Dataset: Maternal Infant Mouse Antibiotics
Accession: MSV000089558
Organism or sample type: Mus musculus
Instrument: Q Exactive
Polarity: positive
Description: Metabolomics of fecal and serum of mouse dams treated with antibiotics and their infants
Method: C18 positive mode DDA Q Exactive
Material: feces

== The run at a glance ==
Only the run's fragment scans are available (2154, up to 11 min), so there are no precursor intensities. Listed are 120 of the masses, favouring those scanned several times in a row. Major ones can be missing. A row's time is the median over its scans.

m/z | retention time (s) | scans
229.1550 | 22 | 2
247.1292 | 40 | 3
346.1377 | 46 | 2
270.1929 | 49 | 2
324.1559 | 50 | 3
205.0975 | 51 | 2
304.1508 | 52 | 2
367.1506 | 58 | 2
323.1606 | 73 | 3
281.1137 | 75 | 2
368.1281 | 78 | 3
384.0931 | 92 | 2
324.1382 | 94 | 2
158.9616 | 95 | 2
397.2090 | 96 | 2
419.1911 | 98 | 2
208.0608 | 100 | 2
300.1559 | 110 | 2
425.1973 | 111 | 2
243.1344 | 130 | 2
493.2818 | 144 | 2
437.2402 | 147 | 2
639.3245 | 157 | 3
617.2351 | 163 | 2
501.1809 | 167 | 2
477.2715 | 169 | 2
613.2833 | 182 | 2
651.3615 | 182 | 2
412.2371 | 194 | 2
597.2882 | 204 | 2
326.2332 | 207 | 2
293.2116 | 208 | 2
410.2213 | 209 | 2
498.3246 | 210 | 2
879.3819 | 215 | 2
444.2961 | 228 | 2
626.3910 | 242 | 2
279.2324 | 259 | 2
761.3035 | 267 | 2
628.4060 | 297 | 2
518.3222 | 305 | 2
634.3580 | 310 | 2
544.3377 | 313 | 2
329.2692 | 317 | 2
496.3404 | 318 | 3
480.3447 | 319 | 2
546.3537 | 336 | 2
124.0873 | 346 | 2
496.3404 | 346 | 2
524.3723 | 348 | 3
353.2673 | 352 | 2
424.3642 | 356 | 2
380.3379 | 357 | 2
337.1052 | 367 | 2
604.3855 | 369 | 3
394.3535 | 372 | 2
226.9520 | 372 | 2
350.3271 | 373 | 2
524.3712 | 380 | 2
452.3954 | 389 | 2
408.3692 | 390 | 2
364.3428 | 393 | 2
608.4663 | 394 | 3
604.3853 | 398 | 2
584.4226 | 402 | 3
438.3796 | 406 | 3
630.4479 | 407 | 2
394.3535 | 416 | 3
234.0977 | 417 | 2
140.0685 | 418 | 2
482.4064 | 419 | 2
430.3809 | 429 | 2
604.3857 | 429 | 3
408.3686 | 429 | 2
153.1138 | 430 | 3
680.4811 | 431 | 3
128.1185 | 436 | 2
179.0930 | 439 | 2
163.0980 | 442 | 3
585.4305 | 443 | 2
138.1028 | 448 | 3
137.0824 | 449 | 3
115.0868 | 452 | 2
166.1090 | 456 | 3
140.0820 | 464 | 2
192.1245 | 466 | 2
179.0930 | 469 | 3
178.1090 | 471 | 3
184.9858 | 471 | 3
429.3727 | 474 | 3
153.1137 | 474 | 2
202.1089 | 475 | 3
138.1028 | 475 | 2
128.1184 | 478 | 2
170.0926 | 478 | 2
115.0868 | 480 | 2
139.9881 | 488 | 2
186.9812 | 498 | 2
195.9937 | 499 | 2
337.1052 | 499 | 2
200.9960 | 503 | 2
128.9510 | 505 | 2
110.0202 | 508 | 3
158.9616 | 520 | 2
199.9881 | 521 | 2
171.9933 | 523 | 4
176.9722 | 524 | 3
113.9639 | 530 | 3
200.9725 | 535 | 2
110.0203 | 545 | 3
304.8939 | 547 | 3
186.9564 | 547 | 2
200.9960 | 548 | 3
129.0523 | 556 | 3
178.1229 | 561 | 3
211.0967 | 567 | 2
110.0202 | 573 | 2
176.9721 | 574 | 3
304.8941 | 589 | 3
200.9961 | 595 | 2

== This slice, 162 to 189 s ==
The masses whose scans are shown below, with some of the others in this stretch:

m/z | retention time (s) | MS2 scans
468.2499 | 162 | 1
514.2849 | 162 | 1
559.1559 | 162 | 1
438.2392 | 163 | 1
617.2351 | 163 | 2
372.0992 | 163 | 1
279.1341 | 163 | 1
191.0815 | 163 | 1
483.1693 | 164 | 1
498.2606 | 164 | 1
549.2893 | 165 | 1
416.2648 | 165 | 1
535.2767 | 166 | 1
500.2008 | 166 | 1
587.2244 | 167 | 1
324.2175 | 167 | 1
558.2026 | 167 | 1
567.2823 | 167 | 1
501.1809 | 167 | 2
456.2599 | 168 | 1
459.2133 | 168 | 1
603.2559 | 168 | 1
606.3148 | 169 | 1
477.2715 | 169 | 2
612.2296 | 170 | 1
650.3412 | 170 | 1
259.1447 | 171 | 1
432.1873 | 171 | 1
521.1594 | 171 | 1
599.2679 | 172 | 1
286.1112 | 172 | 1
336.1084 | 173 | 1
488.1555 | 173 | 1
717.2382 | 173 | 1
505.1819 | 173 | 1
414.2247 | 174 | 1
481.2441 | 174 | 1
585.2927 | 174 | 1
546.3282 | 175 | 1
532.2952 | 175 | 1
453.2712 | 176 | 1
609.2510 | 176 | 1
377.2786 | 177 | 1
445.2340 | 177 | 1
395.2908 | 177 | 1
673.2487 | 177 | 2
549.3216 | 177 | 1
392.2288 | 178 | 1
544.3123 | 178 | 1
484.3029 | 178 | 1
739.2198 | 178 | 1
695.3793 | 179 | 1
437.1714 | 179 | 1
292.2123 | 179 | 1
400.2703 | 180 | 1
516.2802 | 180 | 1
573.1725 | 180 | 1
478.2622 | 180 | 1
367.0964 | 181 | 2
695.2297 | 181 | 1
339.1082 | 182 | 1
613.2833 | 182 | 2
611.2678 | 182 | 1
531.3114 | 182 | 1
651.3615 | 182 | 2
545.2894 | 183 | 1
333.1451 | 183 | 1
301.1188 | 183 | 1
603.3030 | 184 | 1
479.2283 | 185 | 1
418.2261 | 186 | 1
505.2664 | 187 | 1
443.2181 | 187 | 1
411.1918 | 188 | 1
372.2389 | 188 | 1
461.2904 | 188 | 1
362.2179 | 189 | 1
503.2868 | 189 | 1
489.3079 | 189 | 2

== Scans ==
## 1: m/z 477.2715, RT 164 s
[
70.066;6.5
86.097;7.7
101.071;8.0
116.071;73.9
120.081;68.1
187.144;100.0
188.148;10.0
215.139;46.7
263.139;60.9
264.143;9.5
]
Ion C24H37N4O6+, likely [M+H]+ of C24H36N4O6; structure open. Confidence 0.99.
Candidates for C24H36N4O6 [M+H]+, with the chance of each:
  CCC(C)C(NC(=O)C(N)C(C)O)C(=O)NC(Cc1ccccc1)C(=O)N1CCCC1C(=O)O (in silico) 0.19
  CC(C)CC(NC(=O)C(N)C(C)O)C(=O)NC(Cc1ccccc1)C(=O)N1CCCC1C(=O)O (in silico) 0.03
  something else 0.78
Annotated peaks:
  263.139 = C14H19N2O3+
  215.139 = C10H19N2O3+
  187.144 = C9H19N2O2+
  120.081 = C8H10N+
  116.071 = C5H10NO2+
  101.071 = C4H9N2O+
  86.097 = C5H12N+
  70.066 = C4H8N+

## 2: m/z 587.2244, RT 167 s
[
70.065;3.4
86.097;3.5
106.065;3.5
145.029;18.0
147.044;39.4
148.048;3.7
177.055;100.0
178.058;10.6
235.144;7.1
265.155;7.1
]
Ion C29H35N2O11+, likely [M+H]+ of C29H34N2O11; structure open. Confidence 0.93.
Annotated peaks:
  265.155 = C14H21N2O3+
  235.144 = C13H19N2O2+
  177.055 = C10H9O3+
  147.044 = C9H7O2+
  145.029 = C9H5O2+

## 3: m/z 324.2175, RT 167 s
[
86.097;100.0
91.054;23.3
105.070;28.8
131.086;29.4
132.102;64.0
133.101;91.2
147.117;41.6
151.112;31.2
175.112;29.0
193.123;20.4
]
Ion formula C18H30NO4+; adduct and structure open. Confidence 1.00.
Annotated peaks:
  193.123 = C12H17O2+ (C6H13NO2 lost)
  175.112 = C12H15O+ (C6H15NO3 lost)
  151.112 = C10H15O+ (C8H15NO3 lost)
  147.117 = C11H15+ (C7H15NO4 lost)
  133.101 = C10H13+ (C8H17NO4 lost)
  132.102 = C6H14NO2+ (C12H16O2 lost)
  131.086 = C10H11+ (C8H19NO4 lost)
  105.070 = C8H9+
  91.054 = C7H7+
  86.097 = C5H12N+

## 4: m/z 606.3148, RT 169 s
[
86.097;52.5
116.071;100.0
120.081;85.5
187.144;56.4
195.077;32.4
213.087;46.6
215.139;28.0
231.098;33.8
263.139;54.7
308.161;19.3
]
Ion C29H44N5O9+, likely [M+H]+ of C29H43N5O9; structure open. Confidence 0.98.
Candidates for C29H43N5O9 [M+H]+, with the chance of each:
  CC(C)CC(NC(=O)C(NC(=O)CCC(N)C(=O)O)C(C)O)C(=O)NC(Cc1ccccc1)C(=O)N1CCCC1C(=O)O (in silico) 0.11
  CC(C)CC(NC(=O)C(NC(=O)C(N)CCC(=O)O)C(C)O)C(=O)NC(Cc1ccccc1)C(=O)N1CCCC1C(=O)O (in silico) 0.06
  something else 0.83
Annotated peaks:
  308.161 = C15H22N3O4+
  263.139 = C14H19N2O3+
  231.098 = C9H15N2O5+
  215.139 = C10H19N2O3+
  213.087 = C9H13N2O4+
  195.077 = C9H11N2O3+
  187.144 = C9H19N2O2+
  120.081 = C8H10N+
  116.071 = C5H10NO2+
  86.097 = C5H12N+

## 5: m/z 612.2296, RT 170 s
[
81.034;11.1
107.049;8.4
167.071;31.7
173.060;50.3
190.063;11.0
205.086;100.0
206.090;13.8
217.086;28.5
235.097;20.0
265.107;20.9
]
Ion C28H38NO14+, likely [M+NH4]+ of C28H34O14; structure open. Confidence 0.99.
Candidates for C28H34O14 [M+NH4]+, with the chance of each:
  COc1cc(C2OCC3C(c4cc(OC)c(OC5OC(C(=O)O)C(O)C(O)C5O)c(OC)c4)OCC23)cc(OC)c1O (in silico) 0.10
  something else 0.90
Annotated peaks:
  265.107 = C14H17O5+
  235.097 = C13H15O4+
  217.086 = C13H13O3+
  205.086 = C12H13O3+
  190.063 = C11H10O3+•
  173.060 = C11H9O2+
  167.071 = C9H11O3+
  107.049 = C7H7O+
  81.034 = C5H5O+

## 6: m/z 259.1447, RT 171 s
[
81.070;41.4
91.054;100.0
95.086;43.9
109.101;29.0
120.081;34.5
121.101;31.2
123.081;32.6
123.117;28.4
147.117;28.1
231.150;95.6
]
Tentative composition C15H19N2O2+. The call may need more than this one scan. Confidence 0.63.
Candidates for C15H18N2O2 [M+H]+, with the chance of each:
  CCOC(=O)C1Cc2c([nH]c3ccccc23)C(C)N1 0.22
  CCOC(=O)C1NCc2[nH]c3ccccc3c2C1C 0.05
  something else 0.73
Annotated peaks:
  231.150 = C14H19N2O+ (CO lost)
  147.117 = C11H15+ (C4H4N2O2 lost)
  123.117 = C9H15+ (C6H4N2O2 lost)
  123.081 = C8H11O+ (C7H8N2O lost)
  121.101 = C9H13+ (C6H6N2O2 lost)
  120.081 = C8H10N+ (C7H9NO2 lost)
  109.101 = C8H13+ (C7H6N2O2 lost)
  95.086 = C7H11+ (C8H8N2O2 lost)
  91.054 = C7H7+ (C8H12N2O2 lost)
  81.070 = C6H9+ (C9H10N2O2 lost)

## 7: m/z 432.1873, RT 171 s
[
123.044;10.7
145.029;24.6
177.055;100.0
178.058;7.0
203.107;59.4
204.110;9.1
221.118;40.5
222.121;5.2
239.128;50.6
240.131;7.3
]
Ion C19H30NO10+, likely [M+NH4]+ of C19H26O10; structure open. Confidence 0.97.
Annotated peaks:
  239.128 = C13H19O4+ (C6H11NO6 lost)
  221.118 = C13H17O3+
  203.107 = C13H15O2+
  177.055 = C10H9O3+
  145.029 = C9H5O2+
  123.044 = C7H7O2+

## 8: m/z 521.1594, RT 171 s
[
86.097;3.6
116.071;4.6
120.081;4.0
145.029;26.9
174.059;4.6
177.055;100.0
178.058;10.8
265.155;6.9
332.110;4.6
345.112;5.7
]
Ion C24H29N2O9S+, likely [M+H]+ of C24H28N2O9S; structure open. Confidence 0.95.
Candidates for C24H28N2O9S [M+H]+, with the chance of each:
  COc1cc(C=CC(=O)NCCCCNC(=O)C=Cc2ccc(OS(=O)(=O)O)c(OC)c2)ccc1O (in silico) 0.14
  something else 0.86
Annotated peaks:
  332.110 = C21H18NOS+
  265.155 = C14H21N2O3+
  177.055 = C10H9O3+
  174.059 = C7H12NO2S+
  145.029 = C9H5O2+
  120.081 = C8H10N+
  116.071 = C5H10NO2+

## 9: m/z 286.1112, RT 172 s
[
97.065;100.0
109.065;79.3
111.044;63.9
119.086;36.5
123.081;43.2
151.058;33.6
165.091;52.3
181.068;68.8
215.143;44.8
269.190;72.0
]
Tentative composition C13H20NO4S+. Confidence 0.69.
Annotated peaks:
  181.068 = C10H13OS+ (C3H7NO3 lost)
  165.091 = C10H13O2+ (C3H7NO2S lost)
  151.058 = C9H11S+ (C4H9NO4 lost)
  123.081 = C8H11O+ (C5H9NO3S lost)
  119.086 = C9H11+ (C4H9NO4S lost)
  111.044 = C6H7O2+ (C7H13NO2S lost)
  109.065 = C7H9O+ (C6H11NO3S lost)
  97.065 = C6H9O+ (C7H11NO3S lost)

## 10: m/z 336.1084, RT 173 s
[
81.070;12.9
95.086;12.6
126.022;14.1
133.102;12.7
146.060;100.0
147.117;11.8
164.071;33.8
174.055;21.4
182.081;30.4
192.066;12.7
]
Tentative composition C16H18NO7+. Confidence 0.89.
Annotated peaks:
  192.066 = C10H10NO3+ (C6H8O4 lost)
  182.081 = C9H12NO3+ (C7H6O4 lost)
  174.055 = C10H8NO2+ (C6H10O5 lost)
  164.071 = C9H10NO2+ (C7H8O5 lost)
  147.117 = C11H15+ (C5H3NO7 lost)
  146.060 = C9H8NO+ (C7H10O6 lost)
  133.102 = C10H13+
  95.086 = C7H11+
  81.070 = C6H9+

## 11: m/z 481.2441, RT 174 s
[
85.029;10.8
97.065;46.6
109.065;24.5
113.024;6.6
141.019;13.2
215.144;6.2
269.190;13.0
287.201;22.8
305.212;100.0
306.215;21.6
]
Ion C25H37O9+, likely [M+H]+ of C25H36O9; structure open. Confidence 0.97.
Annotated peaks:
  305.212 = C19H29O3+ (C6H8O6 lost)
  287.201 = C19H27O2+ (C6H10O7 lost)
  269.190 = C19H25O+
  215.144 = C15H19O+
  141.019 = C6H5O4+
  113.024 = C5H5O3+
  109.065 = C7H9O+
  97.065 = C6H9O+
  85.029 = C4H5O2+

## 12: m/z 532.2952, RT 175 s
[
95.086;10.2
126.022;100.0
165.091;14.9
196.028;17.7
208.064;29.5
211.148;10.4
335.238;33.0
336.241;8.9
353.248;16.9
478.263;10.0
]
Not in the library, but it fragments like (((3a,7a,22S)-3,7,22-trihydroxy-24-oxocholan-24-yl)amino)ethanesulfonic acid (CC(CC(O)C(=O)NCCS(=O)(=O)O)C1CCC2C3C(O)CC4CC(O)CCC4(C)C3CCC12C) offset by +15.9949 = +O. (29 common, 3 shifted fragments) So [M+H]+ of C26H45NO8S. The link is tentative.
Annotated peaks:
  353.248 = C24H33O2+
  335.238 = C24H31O+
  211.148 = C16H19+
  208.064 = C7H14NO4S+
  196.028 = C5H10NO5S+
  165.091 = C10H13O2+
  126.022 = C2H8NO3S+
  95.086 = C7H11+

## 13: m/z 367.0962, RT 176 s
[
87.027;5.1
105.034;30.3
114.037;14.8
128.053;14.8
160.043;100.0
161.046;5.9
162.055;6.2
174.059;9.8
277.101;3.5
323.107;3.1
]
Ion C16H19N2O6S+, likely [M+H]+ of C16H18N2O6S; structure open. Confidence 0.99.
Candidates for C16H18N2O6S [M+H]+, with the chance of each:
  CC1(C)SC(C(NC(=O)C(=O)c2ccccc2)C(=O)O)NC1C(=O)O (in silico) 0.15
  CC1(C)SC(C(=O)C(NC(=O)c2ccccc2)C(=O)O)NC1C(=O)O (in silico) 0.05
  something else 0.80
Annotated peaks:
  174.059 = C7H12NO2S+ (C9H7NO4 lost)
  162.055 = C9H8NO2+
  160.043 = C6H10NO2S+
  128.053 = C6H10NS+
  114.037 = C5H8NS+
  105.034 = C7H5O+
  87.027 = C4H7S+

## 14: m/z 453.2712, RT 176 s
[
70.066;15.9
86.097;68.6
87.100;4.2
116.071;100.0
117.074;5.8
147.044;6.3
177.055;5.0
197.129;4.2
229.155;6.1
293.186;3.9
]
Ion C22H37N4O6+, likely [M+H]+ of C22H36N4O6; structure open. Confidence 0.78.
Annotated peaks:
  229.155 = C11H21N2O3+
  197.129 = C10H17N2O2+
  177.055 = C10H9O3+
  147.044 = C9H7O2+
  116.071 = C5H10NO2+
  86.097 = C5H12N+
  70.066 = C4H8N+

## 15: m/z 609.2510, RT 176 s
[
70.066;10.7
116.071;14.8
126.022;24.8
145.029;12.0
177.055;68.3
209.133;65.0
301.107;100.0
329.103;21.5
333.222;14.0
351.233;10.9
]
Ion C26H45N2O10S2+, likely [M+NH4]+ of C26H41NO10S2; structure open. Confidence 0.87. Likely class: Steroids and steroid derivatives. A better scan would help confirm this.
Annotated peaks:
  177.055 = C10H9O3+
  145.029 = C9H5O2+
  126.022 = C2H8NO3S+
  116.071 = C5H10NO2+
  70.066 = C4H8N+

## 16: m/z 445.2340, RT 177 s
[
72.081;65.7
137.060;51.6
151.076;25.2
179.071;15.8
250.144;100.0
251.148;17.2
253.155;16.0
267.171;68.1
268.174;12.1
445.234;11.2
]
Tentatively JBIR-94, COc1cc(CCC(=O)NCCCCNC(=O)CCc2ccc(O)c(OC)c2)ccc1O or a related isomer (C24H32N2O6, [M+H]+). Confidence 0.50.
Candidates for C24H32N2O6 [M+H]+, with the chance of each:
  JBIR-94, COc1cc(CCC(=O)NCCCCNC(=O)CCc2ccc(O)c(OC)c2)ccc1O 0.21
  COc1ccc(CCC(=O)NCCCCNC(=O)CCc2ccc(OC)c(O)c2)cc1O (in silico) 0.04
  something else 0.75
Annotated peaks:
  445.234 = C24H33N2O6+ precursor
  267.171 = C14H23N2O3+ (C10H10O3 lost)
  253.155 = C13H21N2O3+ (C11H12O3 lost)
  250.144 = C14H20NO3+ (C10H13NO3 lost)
  179.071 = C10H11O3+
  151.076 = C9H11O2+
  137.060 = C8H9O2+
  72.081 = C4H10N+

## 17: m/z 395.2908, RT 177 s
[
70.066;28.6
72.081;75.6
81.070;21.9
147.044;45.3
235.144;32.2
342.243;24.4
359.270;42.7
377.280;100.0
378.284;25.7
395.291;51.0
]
Ion C22H39N2O4+, likely [M+H]+ of C22H38N2O4; structure open. Confidence 0.81.
Annotated peaks:
  395.291 = C22H39N2O4+ precursor
  377.280 = C22H37N2O3+ (H2O lost)
  359.270 = C22H35N2O2+ (2 H2O lost)
  342.243 = C22H32NO2+ (2 H2O + NH3 lost)
  235.144 = C13H19N2O2+ (C9H20O2 lost)
  147.044 = C9H7O2+
  81.070 = C6H9+
  72.081 = C4H10N+
  70.066 = C4H8N+

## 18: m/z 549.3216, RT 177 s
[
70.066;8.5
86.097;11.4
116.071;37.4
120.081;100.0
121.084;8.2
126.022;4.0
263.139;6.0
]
Tentative composition C26H49N2O8S+. This ion alone may not settle the call. Confidence 0.80.
Annotated peaks:
  263.139 = C14H19N2O3+
  126.022 = C2H8NO3S+
  120.081 = C8H10N+
  116.071 = C5H10NO2+
  86.097 = C5H12N+
  70.066 = C4H8N+

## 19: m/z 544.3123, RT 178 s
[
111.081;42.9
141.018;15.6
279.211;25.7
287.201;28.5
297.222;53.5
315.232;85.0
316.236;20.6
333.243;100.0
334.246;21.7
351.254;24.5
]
Ion C27H46NO10+, likely [M+NH4]+ of C27H42O10; structure open. Confidence 0.91. Likely class: Steroids and steroid derivatives.
Annotated peaks:
  351.254 = C21H35O4+ (C6H11NO6 lost)
  333.243 = C21H33O3+
  315.232 = C21H31O2+
  297.222 = C21H29O+
  287.201 = C19H27O2+
  279.211 = C21H27+
  141.018 = C6H5O4+
  111.081 = C7H11O+

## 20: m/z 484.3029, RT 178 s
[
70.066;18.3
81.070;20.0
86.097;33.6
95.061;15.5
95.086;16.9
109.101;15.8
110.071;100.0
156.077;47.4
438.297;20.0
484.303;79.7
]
Tentative composition C24H42N3O7+. A better scan would help confirm this. Confidence 0.85.
Annotated peaks:
  484.303 = C24H42N3O7+ precursor
  438.297 = C23H40N3O5+ (CH2O2 lost)
  156.077 = C6H10N3O2+
  110.071 = C5H8N3+
  109.101 = C8H13+
  95.086 = C7H11+
  95.061 = C5H7N2+
  86.097 = C5H12N+
  81.070 = C6H9+
  70.066 = C4H8N+

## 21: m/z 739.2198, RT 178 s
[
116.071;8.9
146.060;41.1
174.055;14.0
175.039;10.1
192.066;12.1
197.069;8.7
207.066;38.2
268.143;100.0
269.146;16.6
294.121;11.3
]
Ion C32H40N6NaO9S2+, likely [M+Na]+ of C32H40N6O9S2; structure open. Confidence 0.87. Likely class: Carboxylic acids and derivatives. This ion alone may not settle the call.
Annotated peaks:
  268.143 = C14H19N3NaO+
  197.069 = C10H10N2NaO+
  192.066 = C10H10NO3+
  174.055 = C10H8NO2+
  146.060 = C9H8NO+
  116.071 = C5H10NO2+

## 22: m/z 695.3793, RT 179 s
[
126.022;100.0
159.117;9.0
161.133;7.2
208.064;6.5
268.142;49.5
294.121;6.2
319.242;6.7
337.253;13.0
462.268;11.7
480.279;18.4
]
Ion C32H59N2O12S+, likely [M+NH4]+ of C32H55NO12S; structure open. Confidence 0.84.
Annotated peaks:
  268.142 = C13H20N2O4+•
  208.064 = C7H14NO4S+
  161.133 = C12H17+
  159.117 = C12H15+
  126.022 = C2H8NO3S+

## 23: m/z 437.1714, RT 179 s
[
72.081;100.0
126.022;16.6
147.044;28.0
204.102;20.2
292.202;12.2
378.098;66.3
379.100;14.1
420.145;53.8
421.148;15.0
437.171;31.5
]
Tentative composition C24H25N2O6+. The call may need more than this one scan. Confidence 0.61.
Annotated peaks:
  437.171 = C24H25N2O6+ precursor
  420.145 = C24H22NO6+ (NH3 lost)
  378.098 = C21H16NO6+ (C3H9N lost)
  204.102 = C12H14NO2+
  147.044 = C9H7O2+
  72.081 = C4H10N+

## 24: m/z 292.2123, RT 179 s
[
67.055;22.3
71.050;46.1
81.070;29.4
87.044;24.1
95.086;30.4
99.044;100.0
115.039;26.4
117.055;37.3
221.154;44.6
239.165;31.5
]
A weak lead: FA 14:1;O3, C14H26O5, [M+NH4]+. Confidence 0.70.
Annotated peaks:
  239.165 = C14H23O3+ (2 H2O + NH3 lost)
  221.154 = C14H21O2+
  117.055 = C5H9O3+ (C9H21NO2 lost)
  115.039 = C5H7O3+
  99.044 = C5H7O2+
  95.086 = C7H11+
  87.044 = C4H7O2+
  81.070 = C6H9+
  71.050 = C4H7O+
  67.055 = C5H7+

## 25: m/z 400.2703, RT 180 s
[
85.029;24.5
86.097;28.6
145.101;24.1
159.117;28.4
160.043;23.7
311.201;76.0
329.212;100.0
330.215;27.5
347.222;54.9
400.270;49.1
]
Ion formula C21H38NO6+; adduct and structure open. Confidence 0.92.
Annotated peaks:
  400.270 = C21H38NO6+ precursor
  347.222 = C21H31O4+ (2 H2O + NH3 lost)
  329.212 = C21H29O3+
  311.201 = C21H27O2+
  159.117 = C12H15+
  145.101 = C11H13+
  85.029 = C4H5O2+

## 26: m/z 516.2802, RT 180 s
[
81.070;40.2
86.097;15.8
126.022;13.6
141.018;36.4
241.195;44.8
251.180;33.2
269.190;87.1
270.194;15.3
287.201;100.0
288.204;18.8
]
Level 4: C24H36F3N5O4 | [M+H]+.
Annotated peaks:
  287.201 = C19H27O2+
  269.190 = C19H25O+
  251.180 = C19H23+
  241.195 = C18H25+
  141.018 = C6H5O4+
  86.097 = C5H12N+
  81.070 = C6H9+

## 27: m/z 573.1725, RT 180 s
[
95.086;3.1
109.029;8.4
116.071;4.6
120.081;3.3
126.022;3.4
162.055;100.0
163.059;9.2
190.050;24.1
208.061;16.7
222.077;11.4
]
Small ions: 109.029 C6H5O2+. Ranked ion formulas (unconfirmed): C27H29N2O12+, score 0.27.

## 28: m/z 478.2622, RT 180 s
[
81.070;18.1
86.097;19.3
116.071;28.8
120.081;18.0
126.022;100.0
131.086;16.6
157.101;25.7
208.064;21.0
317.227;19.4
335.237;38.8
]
Tentative composition C26H40NO5S+. May be an in-source fragment. Confidence 0.77.
Annotated peaks:
  335.237 = C24H31O+
  317.227 = C24H29+
  208.064 = C7H14NO4S+
  157.101 = C12H13+
  131.086 = C10H11+
  126.022 = C2H8NO3S+
  120.081 = C8H10N+
  116.071 = C5H10NO2+
  86.097 = C5H12N+
  81.070 = C6H9+

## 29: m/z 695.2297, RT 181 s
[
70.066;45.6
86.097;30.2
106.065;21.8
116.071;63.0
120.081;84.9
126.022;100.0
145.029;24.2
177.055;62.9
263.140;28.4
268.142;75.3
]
Tentatively CC1(C)SC(CNC(=O)C(NC(=O)C(NC(=O)C(N)c2ccccc2)C2NC(C(=O)O)C(C)(C)S2)c2ccccc2)NC1C(=O)O or a related isomer (C31H40N6O7S2, [M+Na]+). This ion alone may not settle the call. Confidence 0.56.
Annotated peaks:
  268.142 = C14H19N3NaO+
  263.140 = C14H19N2O3+
  126.022 = C2H8NO3S+
  120.081 = C8H10N+
  116.071 = C5H10NO2+
  106.065 = C7H8N+
  86.097 = C5H12N+
  70.066 = C4H8N+

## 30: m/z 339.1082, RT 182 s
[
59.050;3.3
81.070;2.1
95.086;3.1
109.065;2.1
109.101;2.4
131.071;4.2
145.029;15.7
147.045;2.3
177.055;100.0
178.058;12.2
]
Ion formula C16H19O8+; adduct and structure open. Confidence 0.99.
Annotated peaks:
  177.055 = C10H9O3+ (C6H10O5 lost)
  145.029 = C9H5O2+ (C7H14O6 lost)
  131.071 = C6H11O3+

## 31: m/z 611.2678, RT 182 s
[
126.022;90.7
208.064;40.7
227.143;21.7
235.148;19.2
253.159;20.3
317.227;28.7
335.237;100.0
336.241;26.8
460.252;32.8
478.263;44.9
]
Ion C26H47N2O10S2+, likely [M+NH4]+ of C26H43NO10S2; structure open. Confidence 0.83.
Annotated peaks:
  227.143 = C16H19O+
  208.064 = C7H14NO4S+
  126.022 = C2H8NO3S+

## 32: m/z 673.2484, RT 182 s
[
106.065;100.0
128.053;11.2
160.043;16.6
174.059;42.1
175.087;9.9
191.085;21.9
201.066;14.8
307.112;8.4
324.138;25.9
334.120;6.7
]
Elutes with scan 29, and the two masses fit one molecule, C31H40N6O7S2, as [M+Na]+ there and [M+H]+ here. Tentatively CC1(C)SC(CNC(=O)C(NC(=O)C(NC(=O)C(N)c2ccccc2)C2NC(C(=O)O)C(C)(C)S2)c2ccccc2)NC1C(=O)O or a related isomer (C31H40N6O7S2, [M+H]+). Confidence 0.52.
Candidates for C31H40N6O7S2 [M+H]+, with the chance of each:
  CC1(C)SC(CNC(=O)C(NC(=O)C(NC(=O)C(N)c2ccccc2)C2NC(C(=O)O)C(C)(C)S2)c2ccccc2)NC1C(=O)O 0.41
  something else 0.59
Annotated peaks:
  175.087 = C10H11N2O+
  174.059 = C7H12NO2S+
  160.043 = C6H10NO2S+
  128.053 = C6H10NS+
  106.065 = C7H8N+

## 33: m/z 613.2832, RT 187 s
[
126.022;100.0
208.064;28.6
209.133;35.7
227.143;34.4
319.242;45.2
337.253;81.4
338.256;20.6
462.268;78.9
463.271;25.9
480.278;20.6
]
Tentatively 3-Sulfocholyltaurine, CC(CCC(=O)NCCS(=O)(=O)O)C1CCC2C3C(O)CC4CC(OS(=O)(=O)O)CCC4(C)C3CC(O)C12C or a related isomer (C26H45NO10S2, [M+NH4]+). Confidence 0.52.
Candidates for C26H45NO10S2 [M+NH4]+, with the chance of each:
  3-Sulfocholyltaurine, CC(CCC(=O)NCCS(=O)(=O)O)C1CCC2C3C(O)CC4CC(OS(=O)(=O)O)CCC4(C)C3CC(O)C12C 0.36
  CC(CCC(=O)NCCS(=O)(=O)O)C1CCC2C3C(OS(=O)(=O)O)CC4CC(O)CCC4(C)C3CC(O)C12C 0.10
  something else 0.54
Annotated peaks:
  227.143 = C16H19O+
  208.064 = C7H14NO4S+
  126.022 = C2H8NO3S+

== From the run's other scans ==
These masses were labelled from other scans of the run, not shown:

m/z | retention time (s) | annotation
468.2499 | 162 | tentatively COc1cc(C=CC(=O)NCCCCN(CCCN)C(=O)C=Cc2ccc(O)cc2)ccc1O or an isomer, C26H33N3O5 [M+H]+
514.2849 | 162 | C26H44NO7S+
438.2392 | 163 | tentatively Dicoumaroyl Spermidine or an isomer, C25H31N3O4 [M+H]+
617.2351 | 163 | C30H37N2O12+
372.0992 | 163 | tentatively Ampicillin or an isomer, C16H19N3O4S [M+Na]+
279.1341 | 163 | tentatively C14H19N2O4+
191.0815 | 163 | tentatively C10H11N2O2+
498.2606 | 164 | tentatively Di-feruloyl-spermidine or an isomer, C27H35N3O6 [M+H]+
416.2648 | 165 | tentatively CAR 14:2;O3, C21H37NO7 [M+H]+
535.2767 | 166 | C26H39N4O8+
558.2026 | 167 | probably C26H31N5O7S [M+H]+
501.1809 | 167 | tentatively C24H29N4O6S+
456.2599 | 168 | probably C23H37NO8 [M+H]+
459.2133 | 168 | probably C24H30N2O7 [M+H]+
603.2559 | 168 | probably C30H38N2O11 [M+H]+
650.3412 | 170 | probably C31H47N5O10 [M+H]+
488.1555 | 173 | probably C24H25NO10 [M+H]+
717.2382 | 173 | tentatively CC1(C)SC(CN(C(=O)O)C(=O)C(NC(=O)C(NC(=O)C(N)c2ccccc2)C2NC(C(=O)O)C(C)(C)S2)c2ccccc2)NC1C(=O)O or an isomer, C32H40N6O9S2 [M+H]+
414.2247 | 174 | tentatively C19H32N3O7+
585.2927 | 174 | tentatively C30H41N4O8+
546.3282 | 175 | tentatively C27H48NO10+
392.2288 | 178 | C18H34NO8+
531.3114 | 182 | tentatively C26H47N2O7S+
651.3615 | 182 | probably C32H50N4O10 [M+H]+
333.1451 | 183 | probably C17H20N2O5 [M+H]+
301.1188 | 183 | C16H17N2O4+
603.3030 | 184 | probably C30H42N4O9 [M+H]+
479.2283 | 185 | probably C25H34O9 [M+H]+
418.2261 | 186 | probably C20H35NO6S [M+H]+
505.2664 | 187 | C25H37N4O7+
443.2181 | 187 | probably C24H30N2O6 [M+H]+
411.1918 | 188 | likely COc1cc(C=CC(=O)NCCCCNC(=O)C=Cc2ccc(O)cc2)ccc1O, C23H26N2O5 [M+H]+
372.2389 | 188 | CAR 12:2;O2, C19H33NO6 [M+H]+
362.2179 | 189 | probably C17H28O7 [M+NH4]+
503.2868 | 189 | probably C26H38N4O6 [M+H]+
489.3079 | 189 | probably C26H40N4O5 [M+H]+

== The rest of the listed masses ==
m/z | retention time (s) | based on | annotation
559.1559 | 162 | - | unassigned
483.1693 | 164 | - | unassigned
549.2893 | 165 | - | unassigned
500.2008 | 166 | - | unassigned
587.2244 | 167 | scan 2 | probably C29H34N2O11 [M+H]+
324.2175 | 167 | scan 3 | C18H30NO4+
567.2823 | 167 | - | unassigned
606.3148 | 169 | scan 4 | probably C29H43N5O9 [M+H]+
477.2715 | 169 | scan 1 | probably C24H36N4O6 [M+H]+
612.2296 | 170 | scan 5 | probably C28H34O14 [M+NH4]+
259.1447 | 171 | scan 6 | tentatively C15H19N2O2+
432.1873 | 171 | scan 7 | probably C19H26O10 [M+NH4]+
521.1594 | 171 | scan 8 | probably C24H28N2O9S [M+H]+
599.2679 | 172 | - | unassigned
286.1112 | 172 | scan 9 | tentatively C13H20NO4S+
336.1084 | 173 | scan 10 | tentatively C16H18NO7+
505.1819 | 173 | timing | probably [M+NH4]+ of the molecule that gives 488.1555 (C24H25NO10)
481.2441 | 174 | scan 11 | probably C25H36O9 [M+H]+
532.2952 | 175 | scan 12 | probably C26H45NO8S [M+H]+
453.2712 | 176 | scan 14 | probably C22H36N4O6 [M+H]+
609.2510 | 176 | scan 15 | probably C26H41NO10S2 [M+NH4]+
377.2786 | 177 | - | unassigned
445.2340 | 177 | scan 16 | tentatively JBIR-94 or an isomer, C24H32N2O6 [M+H]+
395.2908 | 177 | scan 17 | probably C22H38N2O4 [M+H]+
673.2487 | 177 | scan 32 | tentatively CC1(C)SC(CNC(=O)C(NC(=O)C(NC(=O)C(N)c2ccccc2)C2NC(C(=O)O)C(C)(C)S2)c2ccccc2)NC1C(=O)O or an isomer, C31H40N6O7S2 [M+H]+
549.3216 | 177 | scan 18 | tentatively C26H49N2O8S+
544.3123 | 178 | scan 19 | probably C27H42O10 [M+NH4]+
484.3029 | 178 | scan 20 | tentatively C24H42N3O7+
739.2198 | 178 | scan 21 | probably C32H40N6O9S2 [M+Na]+
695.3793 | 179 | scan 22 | probably C32H55NO12S [M+NH4]+
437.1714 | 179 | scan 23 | tentatively C24H25N2O6+
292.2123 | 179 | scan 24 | tentatively FA 14:1;O3, C14H26O5 [M+NH4]+
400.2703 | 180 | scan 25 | C21H38NO6+
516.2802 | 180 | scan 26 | probably C24H36F3N5O4 [M+H]+
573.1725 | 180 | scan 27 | unassigned
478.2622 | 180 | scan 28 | tentatively C26H40NO5S+
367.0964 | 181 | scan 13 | probably C16H18N2O6S [M+H]+
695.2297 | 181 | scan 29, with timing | probably [M+Na]+ of the molecule that gives 673.2487 (C31H40N6O7S2)
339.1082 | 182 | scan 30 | C16H19O8+
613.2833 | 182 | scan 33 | tentatively 3-Sulfocholyltaurine or an isomer, C26H45NO10S2 [M+NH4]+
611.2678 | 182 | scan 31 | probably C26H43NO10S2 [M+NH4]+
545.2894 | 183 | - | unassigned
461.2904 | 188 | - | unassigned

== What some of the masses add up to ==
- At 173 s, 2 masses probably come from one molecule, C24H25NO10: 488.1555 [M+H]+ and 505.1819 [M+NH4]+.
- At 177 s, 2 masses probably come from one molecule, tentatively CC1(C)SC(CNC(=O)C(NC(=O)C(NC(=O)C(N)c2ccccc2)C2NC(C(=O)O)C(C)(C)S2)c2ccccc2)NC1C(=O)O or an isomer (C31H40N6O7S2): 673.2487 [M+H]+ and 695.2297 [M+Na]+.